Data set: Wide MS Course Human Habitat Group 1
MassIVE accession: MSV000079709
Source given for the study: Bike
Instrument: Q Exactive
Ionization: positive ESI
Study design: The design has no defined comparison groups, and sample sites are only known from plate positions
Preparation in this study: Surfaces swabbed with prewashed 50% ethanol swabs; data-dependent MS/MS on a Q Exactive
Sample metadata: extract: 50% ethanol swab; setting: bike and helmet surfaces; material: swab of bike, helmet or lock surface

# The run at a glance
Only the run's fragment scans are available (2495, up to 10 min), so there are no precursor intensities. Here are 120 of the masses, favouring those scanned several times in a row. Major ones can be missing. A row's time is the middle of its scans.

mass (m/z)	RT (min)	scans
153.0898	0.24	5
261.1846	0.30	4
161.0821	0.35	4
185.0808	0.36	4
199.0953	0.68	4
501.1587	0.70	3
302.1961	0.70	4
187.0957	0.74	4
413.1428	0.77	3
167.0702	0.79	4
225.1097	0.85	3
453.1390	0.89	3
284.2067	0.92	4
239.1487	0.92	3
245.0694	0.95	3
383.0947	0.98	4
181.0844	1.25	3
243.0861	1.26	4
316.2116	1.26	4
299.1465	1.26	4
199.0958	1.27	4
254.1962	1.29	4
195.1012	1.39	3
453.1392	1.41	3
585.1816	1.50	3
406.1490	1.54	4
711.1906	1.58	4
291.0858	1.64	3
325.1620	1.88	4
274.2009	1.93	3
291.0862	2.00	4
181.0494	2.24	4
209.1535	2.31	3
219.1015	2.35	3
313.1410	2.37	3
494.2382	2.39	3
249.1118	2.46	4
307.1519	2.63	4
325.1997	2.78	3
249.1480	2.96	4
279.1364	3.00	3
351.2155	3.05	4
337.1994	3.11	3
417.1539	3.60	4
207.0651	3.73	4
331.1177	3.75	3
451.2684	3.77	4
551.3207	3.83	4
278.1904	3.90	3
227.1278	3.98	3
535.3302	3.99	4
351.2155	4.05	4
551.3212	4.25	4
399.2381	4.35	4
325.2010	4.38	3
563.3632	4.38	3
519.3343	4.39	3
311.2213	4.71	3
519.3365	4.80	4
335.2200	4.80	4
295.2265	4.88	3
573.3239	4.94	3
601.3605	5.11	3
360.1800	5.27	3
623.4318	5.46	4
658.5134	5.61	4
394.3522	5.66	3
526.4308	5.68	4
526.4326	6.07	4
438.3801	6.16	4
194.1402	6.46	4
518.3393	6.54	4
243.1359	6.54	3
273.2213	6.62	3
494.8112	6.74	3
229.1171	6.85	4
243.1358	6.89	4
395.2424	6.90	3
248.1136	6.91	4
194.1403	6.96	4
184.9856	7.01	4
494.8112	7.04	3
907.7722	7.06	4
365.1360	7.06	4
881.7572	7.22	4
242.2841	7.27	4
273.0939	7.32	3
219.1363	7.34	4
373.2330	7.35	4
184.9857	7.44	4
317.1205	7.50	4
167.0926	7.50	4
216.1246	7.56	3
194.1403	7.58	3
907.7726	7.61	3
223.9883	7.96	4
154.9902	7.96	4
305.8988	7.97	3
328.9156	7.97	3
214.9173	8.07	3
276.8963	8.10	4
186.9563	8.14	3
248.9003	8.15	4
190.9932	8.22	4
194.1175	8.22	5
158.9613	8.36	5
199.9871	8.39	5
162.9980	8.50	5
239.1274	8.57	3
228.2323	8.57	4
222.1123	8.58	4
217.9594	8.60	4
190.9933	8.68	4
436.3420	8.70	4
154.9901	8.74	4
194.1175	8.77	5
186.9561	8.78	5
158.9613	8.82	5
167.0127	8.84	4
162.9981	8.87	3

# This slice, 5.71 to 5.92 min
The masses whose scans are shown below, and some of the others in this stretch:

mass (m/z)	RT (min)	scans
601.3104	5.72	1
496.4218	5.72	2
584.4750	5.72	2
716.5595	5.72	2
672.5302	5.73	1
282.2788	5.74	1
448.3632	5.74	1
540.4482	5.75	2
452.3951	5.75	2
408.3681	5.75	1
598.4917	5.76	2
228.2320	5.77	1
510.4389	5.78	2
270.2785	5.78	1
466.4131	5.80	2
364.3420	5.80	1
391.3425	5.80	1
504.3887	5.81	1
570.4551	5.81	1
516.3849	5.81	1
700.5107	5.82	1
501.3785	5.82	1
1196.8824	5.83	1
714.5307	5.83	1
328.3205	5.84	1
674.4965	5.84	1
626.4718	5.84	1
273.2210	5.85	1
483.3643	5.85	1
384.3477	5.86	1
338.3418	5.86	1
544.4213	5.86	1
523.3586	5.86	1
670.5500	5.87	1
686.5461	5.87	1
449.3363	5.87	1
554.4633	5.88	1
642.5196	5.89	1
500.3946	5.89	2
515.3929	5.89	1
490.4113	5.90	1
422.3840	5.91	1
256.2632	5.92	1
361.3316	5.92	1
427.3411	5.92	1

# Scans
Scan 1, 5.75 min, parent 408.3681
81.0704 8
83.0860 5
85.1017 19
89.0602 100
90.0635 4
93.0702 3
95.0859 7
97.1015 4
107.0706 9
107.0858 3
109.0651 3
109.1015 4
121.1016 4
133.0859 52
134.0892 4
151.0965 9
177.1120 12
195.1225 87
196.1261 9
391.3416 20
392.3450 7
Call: Tentatively 2-[2-[2-(2-tetradecoxyethoxy)ethoxy]ethoxy]ethanol, CCCCCCCCCCCCCCOCCOCCOCCOCCO or a related isomer (C22H46O5, [M+NH4]+). Confidence 0.69. Class: Organooxygen compounds.
Annotated peaks:
- 81.0704: C6H9+
- 83.0860: C6H11+
- 85.1017: C6H13+
- 95.0859: C7H11+
- 107.0706: C4H11O3+
- 109.1015: C8H13+
- 151.0965: C6H15O4+
- 195.1225: C8H19O5+
- 391.3416: C22H47O5+ loss of NH3

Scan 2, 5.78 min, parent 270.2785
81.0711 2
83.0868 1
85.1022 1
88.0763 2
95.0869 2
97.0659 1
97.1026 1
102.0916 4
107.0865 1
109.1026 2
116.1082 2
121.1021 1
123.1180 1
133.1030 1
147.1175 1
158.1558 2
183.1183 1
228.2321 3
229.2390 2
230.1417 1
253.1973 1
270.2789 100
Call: Likely formula C17H35NO ([M+H]+, ion C17H36NO+).

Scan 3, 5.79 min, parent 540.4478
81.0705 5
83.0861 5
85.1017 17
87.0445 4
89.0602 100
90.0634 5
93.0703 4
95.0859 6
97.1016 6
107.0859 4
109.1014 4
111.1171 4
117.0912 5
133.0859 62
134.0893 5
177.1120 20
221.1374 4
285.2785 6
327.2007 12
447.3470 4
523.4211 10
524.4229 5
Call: Tentatively CCCCCCCCCCCCCCOCCOCCOCCOCCOCCOCCOCCO or a related isomer (C28H58O8, [M+NH4]+). Confidence 0.51. Class: Organooxygen compounds.
Annotated peaks:
- 81.0705: C6H9+
- 83.0861: C6H11+
- 85.1017: C6H13+
- 87.0445: C4H7O2+
- 93.0703: C7H9+
- 95.0859: C7H11+
- 97.1016: C7H13+
- 109.1014: C8H13+
- 117.0912: C6H13O2+
- 285.2785: C18H37O2+
- 327.2007: C14H31O8+
- 523.4211: C28H59O8+ loss of NH3

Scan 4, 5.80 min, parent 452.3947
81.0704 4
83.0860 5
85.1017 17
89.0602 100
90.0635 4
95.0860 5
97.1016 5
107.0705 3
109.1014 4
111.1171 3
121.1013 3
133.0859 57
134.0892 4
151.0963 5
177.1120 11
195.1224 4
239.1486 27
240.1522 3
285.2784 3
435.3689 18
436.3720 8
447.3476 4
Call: Tentatively CCCCCCCCCCCCCCOCCOCCOCCOCCOCCO or a related isomer (C24H50O6, [M+NH4]+). Confidence 0.54. Class: Organooxygen compounds.
Annotated peaks:
- 81.0704: C6H9+
- 83.0860: C6H11+
- 85.1017: C6H13+
- 95.0860: C7H11+
- 97.1016: C7H13+
- 151.0963: C6H15O4+
- 195.1224: C8H19O5+
- 239.1486: C10H23O6+
- 435.3689: C24H51O6+ loss of NH3

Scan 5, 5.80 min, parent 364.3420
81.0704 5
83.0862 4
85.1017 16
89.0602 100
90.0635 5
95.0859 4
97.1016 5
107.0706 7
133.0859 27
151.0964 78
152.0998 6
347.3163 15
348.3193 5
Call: Tentatively 2-[2-(2-tetradecoxyethoxy)ethoxy]ethanol, CCCCCCCCCCCCCCOCCOCCOCCO or a related isomer (C20H42O4, [M+NH4]+). Confidence 0.60. Class: Organooxygen compounds.
Annotated peaks:
- 81.0704: C6H9+
- 83.0862: C6H11+
- 85.1017: C6H13+
- 97.1016: C7H13+
- 107.0706: C4H11O3+
- 151.0964: C6H15O4+
- 347.3163: C20H43O4+ loss of NH3

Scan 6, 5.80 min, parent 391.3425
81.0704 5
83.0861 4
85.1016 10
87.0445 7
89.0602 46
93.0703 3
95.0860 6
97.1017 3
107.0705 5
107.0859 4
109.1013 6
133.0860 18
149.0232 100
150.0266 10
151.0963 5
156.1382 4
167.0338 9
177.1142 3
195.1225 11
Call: Appears at about the same time as scan 1, and together they fit one molecule, C22H46O5, as [M+NH4]+ there and [M+H]+ here. So this ion is probably C22H47O5+.

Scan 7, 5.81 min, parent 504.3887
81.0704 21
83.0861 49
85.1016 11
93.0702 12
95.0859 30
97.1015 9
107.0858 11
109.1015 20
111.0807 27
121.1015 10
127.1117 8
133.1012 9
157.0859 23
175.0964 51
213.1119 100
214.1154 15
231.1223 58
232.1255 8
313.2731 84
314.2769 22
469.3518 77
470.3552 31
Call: Likely formula C27H50O7 ([M+NH4]+, ion C27H54NO7+). Confidence 0.98. Class: Glycerolipids.
Annotated peaks:
- 81.0704: C6H9+
- 83.0861: C6H11+
- 85.1016: C6H13+
- 93.0702: C7H9+
- 95.0859: C7H11+
- 97.1015: C7H13+
- 107.0858: C8H11+
- 109.1015: C8H13+
- 111.0807: C7H11O+
- 127.1117: C8H15O+
- 157.0859: C8H13O3+
- 175.0964: C8H15O4+
- 213.1119: C11H17O4+
- 231.1223: C11H19O5+
- 313.2731: C19H37O3+ loss of C8H17NO4
- 469.3518: C27H49O6+ loss of H2O + NH3

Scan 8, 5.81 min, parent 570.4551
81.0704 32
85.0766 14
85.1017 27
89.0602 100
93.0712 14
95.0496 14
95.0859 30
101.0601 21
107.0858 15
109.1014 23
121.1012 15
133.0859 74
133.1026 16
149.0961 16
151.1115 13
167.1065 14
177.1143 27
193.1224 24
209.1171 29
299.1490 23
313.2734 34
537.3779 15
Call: The ion is C29H64NO9+. Confidence 0.93. Class: Organooxygen compounds.
Annotated peaks:
- 81.0704: C6H9+
- 85.1017: C6H13+
- 89.0602: C4H9O2+
- 95.0496: C6H7O+
- 95.0859: C7H11+
- 101.0601: C5H9O2+
- 107.0858: C8H11+
- 109.1014: C8H13+
- 151.1115: C10H15O+
- 167.1065: C10H15O2+
- 177.1143: C11H15NO+•
- 193.1224: C12H17O2+
- 209.1171: C12H17O3+
- 313.2734: C19H37O3+

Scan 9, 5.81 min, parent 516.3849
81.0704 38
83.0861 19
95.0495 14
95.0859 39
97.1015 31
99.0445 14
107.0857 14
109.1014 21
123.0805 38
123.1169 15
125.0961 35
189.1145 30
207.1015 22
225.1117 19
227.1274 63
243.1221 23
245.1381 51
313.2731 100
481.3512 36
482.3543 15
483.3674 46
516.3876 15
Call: Fragments with one fitting formula: 123.1169 C9H15+, 109.1014 C8H13+, 107.0857 C8H11+, 99.0445 C5H7O2+, 97.1015 C7H13+, 95.0859 C7H11+, 95.0495 C6H7O+, 83.0861 C6H11+, 81.0704 C6H9+. Formula: undetermined. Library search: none.

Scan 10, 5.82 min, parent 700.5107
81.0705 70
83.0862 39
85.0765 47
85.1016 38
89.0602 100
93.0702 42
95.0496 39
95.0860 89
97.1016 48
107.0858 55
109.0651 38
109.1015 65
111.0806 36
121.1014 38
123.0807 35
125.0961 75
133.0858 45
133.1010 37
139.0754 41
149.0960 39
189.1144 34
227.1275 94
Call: Fragments with one fitting formula: 111.0806 C7H11O+, 109.1015 C8H13+, 109.0651 C7H9O+, 107.0858 C8H11+, 97.1016 C7H13+, 95.0860 C7H11+, 95.0496 C6H7O+, 93.0702 C7H9+, 89.0602 C4H9O2+, 85.1016 C6H13+, 85.0765 C4H9N2+, 83.0862 C6H11+, 81.0705 C6H9+. Often a marker: 89.0602 (polyethylene glycol unit); isomers are possible. Formula: undetermined. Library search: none.

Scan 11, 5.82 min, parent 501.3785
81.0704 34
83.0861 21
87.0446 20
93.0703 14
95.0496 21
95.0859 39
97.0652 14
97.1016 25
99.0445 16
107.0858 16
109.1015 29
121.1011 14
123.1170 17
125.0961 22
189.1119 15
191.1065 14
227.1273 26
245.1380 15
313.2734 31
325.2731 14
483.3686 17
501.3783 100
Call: Ion formula probably C28H53O7+. This ion alone may not settle the call. Confidence 0.53.
Annotated peaks:
- 81.0704: C6H9+
- 83.0861: C6H11+
- 87.0446: C4H7O2+
- 93.0703: C7H9+
- 95.0496: C6H7O+
- 95.0859: C7H11+
- 97.0652: C6H9O+
- 97.1016: C7H13+
- 99.0445: C5H7O2+
- 107.0858: C8H11+
- 109.1015: C8H13+
- 123.1170: C9H15+
- 189.1119: C9H17O4+
- 191.1065: C12H15O2+
- 227.1273: C12H19O4+
- 245.1380: C12H21O5+
- 313.2734: C19H37O3+ loss of C9H16O4
- 325.2731: C20H37O3+ loss of C8H16O4
- 483.3686: C28H51O6+ loss of H2O
- 501.3783: precursor

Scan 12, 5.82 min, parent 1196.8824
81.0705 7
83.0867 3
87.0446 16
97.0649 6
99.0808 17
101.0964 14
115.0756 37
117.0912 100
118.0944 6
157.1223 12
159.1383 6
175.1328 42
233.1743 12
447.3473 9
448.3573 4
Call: Tentatively CC(O)COC(C)COC(C)COC(C)COC(C)COC(C)COC(C)COC(C)COC(C)COC(C)COC(C)COC(C)COC(C)COC(C)COC(C)COC(C)COC(C)COC(C)COC(C)COC(C)CO (C60H122O21, [M+NH4]+). Confidence 0.66.
Annotated peaks:
- 81.0705: C6H9+
- 87.0446: C4H7O2+
- 97.0649: C6H9O+
- 99.0808: C6H11O+
- 101.0964: C6H13O+
- 115.0756: C6H11O2+
- 117.0912: C6H13O2+
- 157.1223: C9H17O2+
- 159.1383: C9H19O2+
- 175.1328: C9H19O3+
- 233.1743: C12H25O4+
- 447.3473: C28H47O4+
- 448.3573: C31H46NO+
Possible structures for C60H122O21 [M+NH4]+ (probability):
- CC(O)COC(C)COC(C)COC(C)COC(C)COC(C)COC(C)COC(C)COC(C)COC(C)COC(C)COC(C)COC(C)COC(C)COC(C)COC(C)COC(C)COC(C)COC(C)COC(C)CO (66%)
- something else (34%)

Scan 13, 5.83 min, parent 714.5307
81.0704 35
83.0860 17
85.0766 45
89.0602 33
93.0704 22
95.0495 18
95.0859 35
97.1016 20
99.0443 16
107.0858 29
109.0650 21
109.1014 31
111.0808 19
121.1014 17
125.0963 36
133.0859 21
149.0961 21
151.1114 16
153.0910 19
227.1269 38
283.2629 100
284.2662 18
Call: Fragments with one fitting formula: 111.0808 C7H11O+, 109.1014 C8H13+, 109.0650 C7H9O+, 107.0858 C8H11+, 99.0443 C5H7O2+, 97.1016 C7H13+, 95.0859 C7H11+, 95.0495 C6H7O+, 93.0704 C7H9+, 89.0602 C4H9O2+, 85.0766 C4H9N2+, 83.0860 C6H11+, 81.0704 C6H9+. Often a marker: 89.0602 (polyethylene glycol unit); isomers are possible. Formula: undetermined. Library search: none.

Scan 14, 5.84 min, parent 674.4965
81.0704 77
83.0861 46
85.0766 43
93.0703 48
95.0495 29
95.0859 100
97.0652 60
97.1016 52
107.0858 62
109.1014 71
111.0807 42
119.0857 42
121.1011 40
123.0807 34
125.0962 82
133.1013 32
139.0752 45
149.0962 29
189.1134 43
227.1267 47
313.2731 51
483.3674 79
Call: Fragments with one fitting formula: 119.0857 C9H11+, 111.0807 C7H11O+, 109.1014 C8H13+, 107.0858 C8H11+, 97.1016 C7H13+, 97.0652 C6H9O+, 95.0859 C7H11+, 95.0495 C6H7O+, 93.0703 C7H9+, 85.0766 C4H9N2+, 83.0861 C6H11+, 81.0704 C6H9+. Formula: undetermined. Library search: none.

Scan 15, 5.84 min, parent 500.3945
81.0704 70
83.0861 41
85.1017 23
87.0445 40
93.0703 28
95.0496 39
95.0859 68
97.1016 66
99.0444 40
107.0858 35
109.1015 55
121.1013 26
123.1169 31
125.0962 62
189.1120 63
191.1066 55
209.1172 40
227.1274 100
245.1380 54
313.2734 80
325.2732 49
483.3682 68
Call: Likely formula C28H50O6 ([M+NH4]+, ion C28H54NO6+). This scan alone may not settle the call. Confidence 0.71.
Annotated peaks:
- 81.0704: C6H9+
- 83.0861: C6H11+
- 85.1017: C6H13+
- 87.0445: C4H7O2+
- 93.0703: C7H9+
- 95.0496: C6H7O+
- 95.0859: C7H11+
- 97.1016: C7H13+
- 99.0444: C5H7O2+
- 107.0858: C8H11+
- 109.1015: C8H13+
- 123.1169: C9H15+
- 189.1120: C9H17O4+
- 191.1066: C12H15O2+
- 209.1172: C12H17O3+
- 227.1274: C12H19O4+
- 245.1380: C12H21O5+
- 313.2734: C19H37O3+ loss of C9H17NO3
- 325.2732: C20H37O3+ loss of C8H17NO3
- 483.3682: C28H51O6+ loss of NH3

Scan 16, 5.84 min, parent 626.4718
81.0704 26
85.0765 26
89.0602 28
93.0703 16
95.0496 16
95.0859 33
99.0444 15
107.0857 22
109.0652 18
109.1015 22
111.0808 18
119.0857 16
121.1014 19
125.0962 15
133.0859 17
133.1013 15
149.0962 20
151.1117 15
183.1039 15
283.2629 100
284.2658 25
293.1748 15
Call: Fragments with one fitting formula: 151.1117 C10H15O+, 119.0857 C9H11+, 111.0808 C7H11O+, 109.1015 C8H13+, 109.0652 C7H9O+, 107.0857 C8H11+, 99.0444 C5H7O2+, 95.0859 C7H11+, 95.0496 C6H7O+, 93.0703 C7H9+, 89.0602 C4H9O2+, 85.0765 C4H9N2+, 81.0704 C6H9+. Often a marker: 89.0602 (polyethylene glycol unit); isomers are possible. Formula: undetermined. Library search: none.

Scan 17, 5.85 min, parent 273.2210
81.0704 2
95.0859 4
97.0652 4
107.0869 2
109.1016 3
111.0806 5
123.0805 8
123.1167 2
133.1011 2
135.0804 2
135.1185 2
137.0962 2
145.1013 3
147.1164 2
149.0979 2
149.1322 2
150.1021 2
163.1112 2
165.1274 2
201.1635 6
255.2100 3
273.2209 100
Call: Likely formula C19H28O ([M+H]+, ion C19H29O+). Confidence 0.91.
Annotated peaks:
- 81.0704: C6H9+ loss of C13H20O
- 95.0859: C7H11+ loss of C12H18O
- 97.0652: C6H9O+ loss of C13H20
- 109.1016: C8H13+ loss of C11H16O
- 111.0806: C7H11O+ loss of C12H18
- 123.1167: C9H15+ loss of C10H14O
- 137.0962: C9H13O+ loss of C10H16
- 145.1013: C11H13+ loss of C8H16O
- 147.1164: C11H15+ loss of C8H14O
- 149.1322: C11H17+ loss of C8H12O
- 163.1112: C11H15O+ loss of C8H14
- 165.1274: C11H17O+ loss of C8H12
- 201.1635: C15H21+ loss of C4H8O
- 255.2100: C19H27+ loss of H2O
- 273.2209: precursor

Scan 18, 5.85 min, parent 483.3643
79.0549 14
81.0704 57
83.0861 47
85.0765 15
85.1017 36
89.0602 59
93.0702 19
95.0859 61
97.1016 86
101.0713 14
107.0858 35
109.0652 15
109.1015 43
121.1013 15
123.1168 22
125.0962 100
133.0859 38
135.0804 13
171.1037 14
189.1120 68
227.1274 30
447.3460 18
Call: Fragments with one fitting formula: 123.1168 C9H15+, 109.1015 C8H13+, 109.0652 C7H9O+, 107.0858 C8H11+, 101.0713 C4H9N2O+, 97.1016 C7H13+, 95.0859 C7H11+, 93.0702 C7H9+, 89.0602 C4H9O2+, 85.1017 C6H13+, 85.0765 C4H9N2+, 83.0861 C6H11+, 81.0704 C6H9+, 79.0549 C6H7+. Often a marker: 89.0602 (polyethylene glycol unit); isomers are possible. Formula: undetermined. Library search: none.

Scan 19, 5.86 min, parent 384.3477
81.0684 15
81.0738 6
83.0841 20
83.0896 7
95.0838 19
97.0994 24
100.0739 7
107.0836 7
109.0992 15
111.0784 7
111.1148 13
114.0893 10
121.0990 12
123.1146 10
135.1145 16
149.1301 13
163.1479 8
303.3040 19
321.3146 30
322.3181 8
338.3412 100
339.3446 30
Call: The ion is C23H46NO3+. This scan alone may not settle the call.

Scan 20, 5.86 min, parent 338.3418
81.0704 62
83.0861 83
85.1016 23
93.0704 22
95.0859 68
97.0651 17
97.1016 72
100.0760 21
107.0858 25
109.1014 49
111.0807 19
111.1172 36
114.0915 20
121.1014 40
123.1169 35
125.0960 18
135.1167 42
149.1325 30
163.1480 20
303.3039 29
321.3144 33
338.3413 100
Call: The ion is C22H44NO+. Confidence 1.00. Class: Fatty Acyls.
Annotated peaks:
- 81.0704: C6H9+
- 83.0861: C6H11+
- 85.1016: C6H13+
- 93.0704: C7H9+
- 95.0859: C7H11+
- 97.0651: C6H9O+
- 97.1016: C7H13+
- 100.0760: C5H10NO+
- 107.0858: C8H11+
- 109.1014: C8H13+
- 111.0807: C7H11O+
- 111.1172: C8H15+
- 114.0915: C6H12NO+
- 123.1169: C9H15+
- 135.1167: C10H15+
- 149.1325: C11H17+
- 163.1480: C12H19+
- 303.3039: C22H39+ loss of H2O + NH3
- 321.3144: C22H41O+ loss of NH3
- 338.3413: precursor

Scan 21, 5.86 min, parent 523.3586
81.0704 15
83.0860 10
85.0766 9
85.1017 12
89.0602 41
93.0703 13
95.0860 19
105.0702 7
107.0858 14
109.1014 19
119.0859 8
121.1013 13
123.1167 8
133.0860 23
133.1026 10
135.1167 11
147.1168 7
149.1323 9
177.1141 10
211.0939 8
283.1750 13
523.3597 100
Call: Ion formula probably C28H52NaO7+.
Annotated peaks:
- 81.0704: C6H9+
- 83.0860: C6H11+
- 85.1017: C6H13+
- 93.0703: C7H9+
- 95.0860: C7H11+
- 105.0702: C8H9+
- 107.0858: C8H11+
- 109.1014: C8H13+
- 119.0859: C9H11+
- 123.1167: C9H15+
- 135.1167: C10H15+
- 147.1168: C11H15+
- 149.1323: C11H17+
- 211.0939: C9H16NaO4+
- 283.1750: C12H27O7+
- 523.3597: precursor

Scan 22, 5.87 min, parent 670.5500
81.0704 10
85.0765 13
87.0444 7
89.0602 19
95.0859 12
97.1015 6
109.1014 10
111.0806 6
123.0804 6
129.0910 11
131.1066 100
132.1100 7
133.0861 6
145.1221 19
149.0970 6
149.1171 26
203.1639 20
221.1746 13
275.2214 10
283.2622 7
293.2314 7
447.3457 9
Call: Fragments with one fitting formula: 149.1171 C7H17O3+, 131.1066 C7H15O2+, 129.0910 C7H13O2+, 111.0806 C7H11O+, 109.1014 C8H13+, 97.1015 C7H13+, 95.0859 C7H11+, 89.0602 C4H9O2+, 87.0444 C4H7O2+, 85.0765 C4H9N2+, 81.0704 C6H9+. Often a marker: 89.0602 (polyethylene glycol unit); isomers are possible. Formula: undetermined. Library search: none.

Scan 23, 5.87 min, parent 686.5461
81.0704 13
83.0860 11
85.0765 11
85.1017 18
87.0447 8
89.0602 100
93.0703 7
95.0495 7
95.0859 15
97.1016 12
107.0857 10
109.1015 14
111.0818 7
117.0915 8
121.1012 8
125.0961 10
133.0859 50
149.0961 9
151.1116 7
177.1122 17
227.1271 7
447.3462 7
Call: Fragments with one fitting formula: 151.1116 C10H15O+, 117.0915 C6H13O2+, 109.1015 C8H13+, 107.0857 C8H11+, 97.1016 C7H13+, 95.0859 C7H11+, 95.0495 C6H7O+, 93.0703 C7H9+, 89.0602 C4H9O2+, 87.0447 C4H7O2+, 85.1017 C6H13+, 85.0765 C4H9N2+, 83.0860 C6H11+, 81.0704 C6H9+. Often a marker: 89.0602 (polyethylene glycol unit); isomers are possible. Formula: undetermined. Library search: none.

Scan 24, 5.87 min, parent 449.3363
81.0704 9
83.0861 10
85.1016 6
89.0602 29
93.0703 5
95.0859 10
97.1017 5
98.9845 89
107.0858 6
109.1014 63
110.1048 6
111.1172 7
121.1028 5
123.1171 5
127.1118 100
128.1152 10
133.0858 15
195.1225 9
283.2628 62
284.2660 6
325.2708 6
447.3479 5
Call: Fragments with one fitting formula: 127.1118 C8H15O+, 123.1171 C9H15+, 111.1172 C8H15+, 109.1014 C8H13+, 107.0858 C8H11+, 95.0859 C7H11+, 89.0602 C4H9O2+, 85.1016 C6H13+, 83.0861 C6H11+, 81.0704 C6H9+. Often a marker: 89.0602 (polyethylene glycol unit); isomers are possible. Formula: undetermined. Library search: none.

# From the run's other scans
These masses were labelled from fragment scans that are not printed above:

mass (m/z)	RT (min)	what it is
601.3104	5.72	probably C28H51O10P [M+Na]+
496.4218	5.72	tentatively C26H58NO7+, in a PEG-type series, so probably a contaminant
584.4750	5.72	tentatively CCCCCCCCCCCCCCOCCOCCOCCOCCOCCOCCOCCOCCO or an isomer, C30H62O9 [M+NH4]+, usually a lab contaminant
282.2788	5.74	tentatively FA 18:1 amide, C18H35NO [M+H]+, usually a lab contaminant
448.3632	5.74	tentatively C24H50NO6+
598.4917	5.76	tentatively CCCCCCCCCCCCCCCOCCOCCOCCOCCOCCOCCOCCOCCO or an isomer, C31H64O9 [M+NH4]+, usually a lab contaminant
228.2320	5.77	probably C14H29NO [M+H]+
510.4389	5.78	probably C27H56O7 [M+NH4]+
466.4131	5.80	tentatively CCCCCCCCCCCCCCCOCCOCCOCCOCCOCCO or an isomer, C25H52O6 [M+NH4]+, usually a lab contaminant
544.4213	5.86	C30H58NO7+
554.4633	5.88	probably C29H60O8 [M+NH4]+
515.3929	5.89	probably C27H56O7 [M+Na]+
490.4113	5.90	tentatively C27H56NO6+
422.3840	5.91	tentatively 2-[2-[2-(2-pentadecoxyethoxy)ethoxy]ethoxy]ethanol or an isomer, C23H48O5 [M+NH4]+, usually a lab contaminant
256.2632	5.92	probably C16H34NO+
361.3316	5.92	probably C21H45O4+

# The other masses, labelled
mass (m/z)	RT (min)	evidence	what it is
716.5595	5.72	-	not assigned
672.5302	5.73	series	probably an ethoxylated polymer, in a series with steps of C2H4O
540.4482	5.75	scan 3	tentatively CCCCCCCCCCCCCCOCCOCCOCCOCCOCCOCCOCCO or an isomer, C28H58O8 [M+NH4]+, usually a lab contaminant
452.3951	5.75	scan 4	tentatively CCCCCCCCCCCCCCOCCOCCOCCOCCOCCO or an isomer, C24H50O6 [M+NH4]+, usually a lab contaminant
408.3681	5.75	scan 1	tentatively 2-[2-[2-(2-tetradecoxyethoxy)ethoxy]ethoxy]ethanol or an isomer, C22H46O5 [M+NH4]+, usually a lab contaminant
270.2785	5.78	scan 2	probably C17H35NO [M+H]+
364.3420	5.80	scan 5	tentatively 2-[2-(2-tetradecoxyethoxy)ethoxy]ethanol or an isomer, C20H42O4 [M+NH4]+, usually a lab contaminant
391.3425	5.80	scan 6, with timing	probably [M+H]+ of the molecule that gives 408.3681 (C22H46O5), usually a lab contaminant
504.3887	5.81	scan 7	probably C27H50O7 [M+NH4]+
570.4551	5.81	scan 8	C29H64NO9+, in a PEG-type series, so probably a contaminant
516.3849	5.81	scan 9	not assigned
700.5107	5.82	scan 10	not assigned
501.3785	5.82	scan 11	tentatively C28H53O7+
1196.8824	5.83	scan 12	tentatively CC(O)COC(C)COC(C)COC(C)COC(C)COC(C)COC(C)COC(C)COC(C)COC(C)COC(C)COC(C)COC(C)COC(C)COC(C)COC(C)COC(C)COC(C)COC(C)COC(C)CO, C60H122O21 [M+NH4]+, usually a lab contaminant
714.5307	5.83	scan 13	not assigned
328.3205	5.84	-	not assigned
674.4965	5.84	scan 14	not assigned
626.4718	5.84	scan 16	not assigned
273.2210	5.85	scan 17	probably C19H28O [M+H]+
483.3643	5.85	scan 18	not assigned
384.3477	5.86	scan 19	probably C23H46NO3+
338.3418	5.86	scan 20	C22H44NO+
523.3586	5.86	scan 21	tentatively C28H52NaO7+
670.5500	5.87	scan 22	not assigned
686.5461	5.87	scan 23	not assigned
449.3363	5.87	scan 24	not assigned
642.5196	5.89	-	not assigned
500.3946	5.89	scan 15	probably C28H50O6 [M+NH4]+
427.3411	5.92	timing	probably [M+Na]+ of the molecule that gives 422.3840 (C23H48O5), usually a lab contaminant

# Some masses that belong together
- At 5.75 min, 2 masses probably come from one molecule, tentatively 2-[2-[2-(2-tetradecoxyethoxy)ethoxy]ethoxy]ethanol or an isomer (C22H46O5), usually a lab contaminant: 408.3681 [M+NH4]+ and 391.3425 [M+H]+.
- At 5.91 min, 2 masses probably come from one molecule, tentatively 2-[2-[2-(2-pentadecoxyethoxy)ethoxy]ethoxy]ethanol or an isomer (C23H48O5), usually a lab contaminant: 422.3840 [M+NH4]+ and 427.3411 [M+Na]+.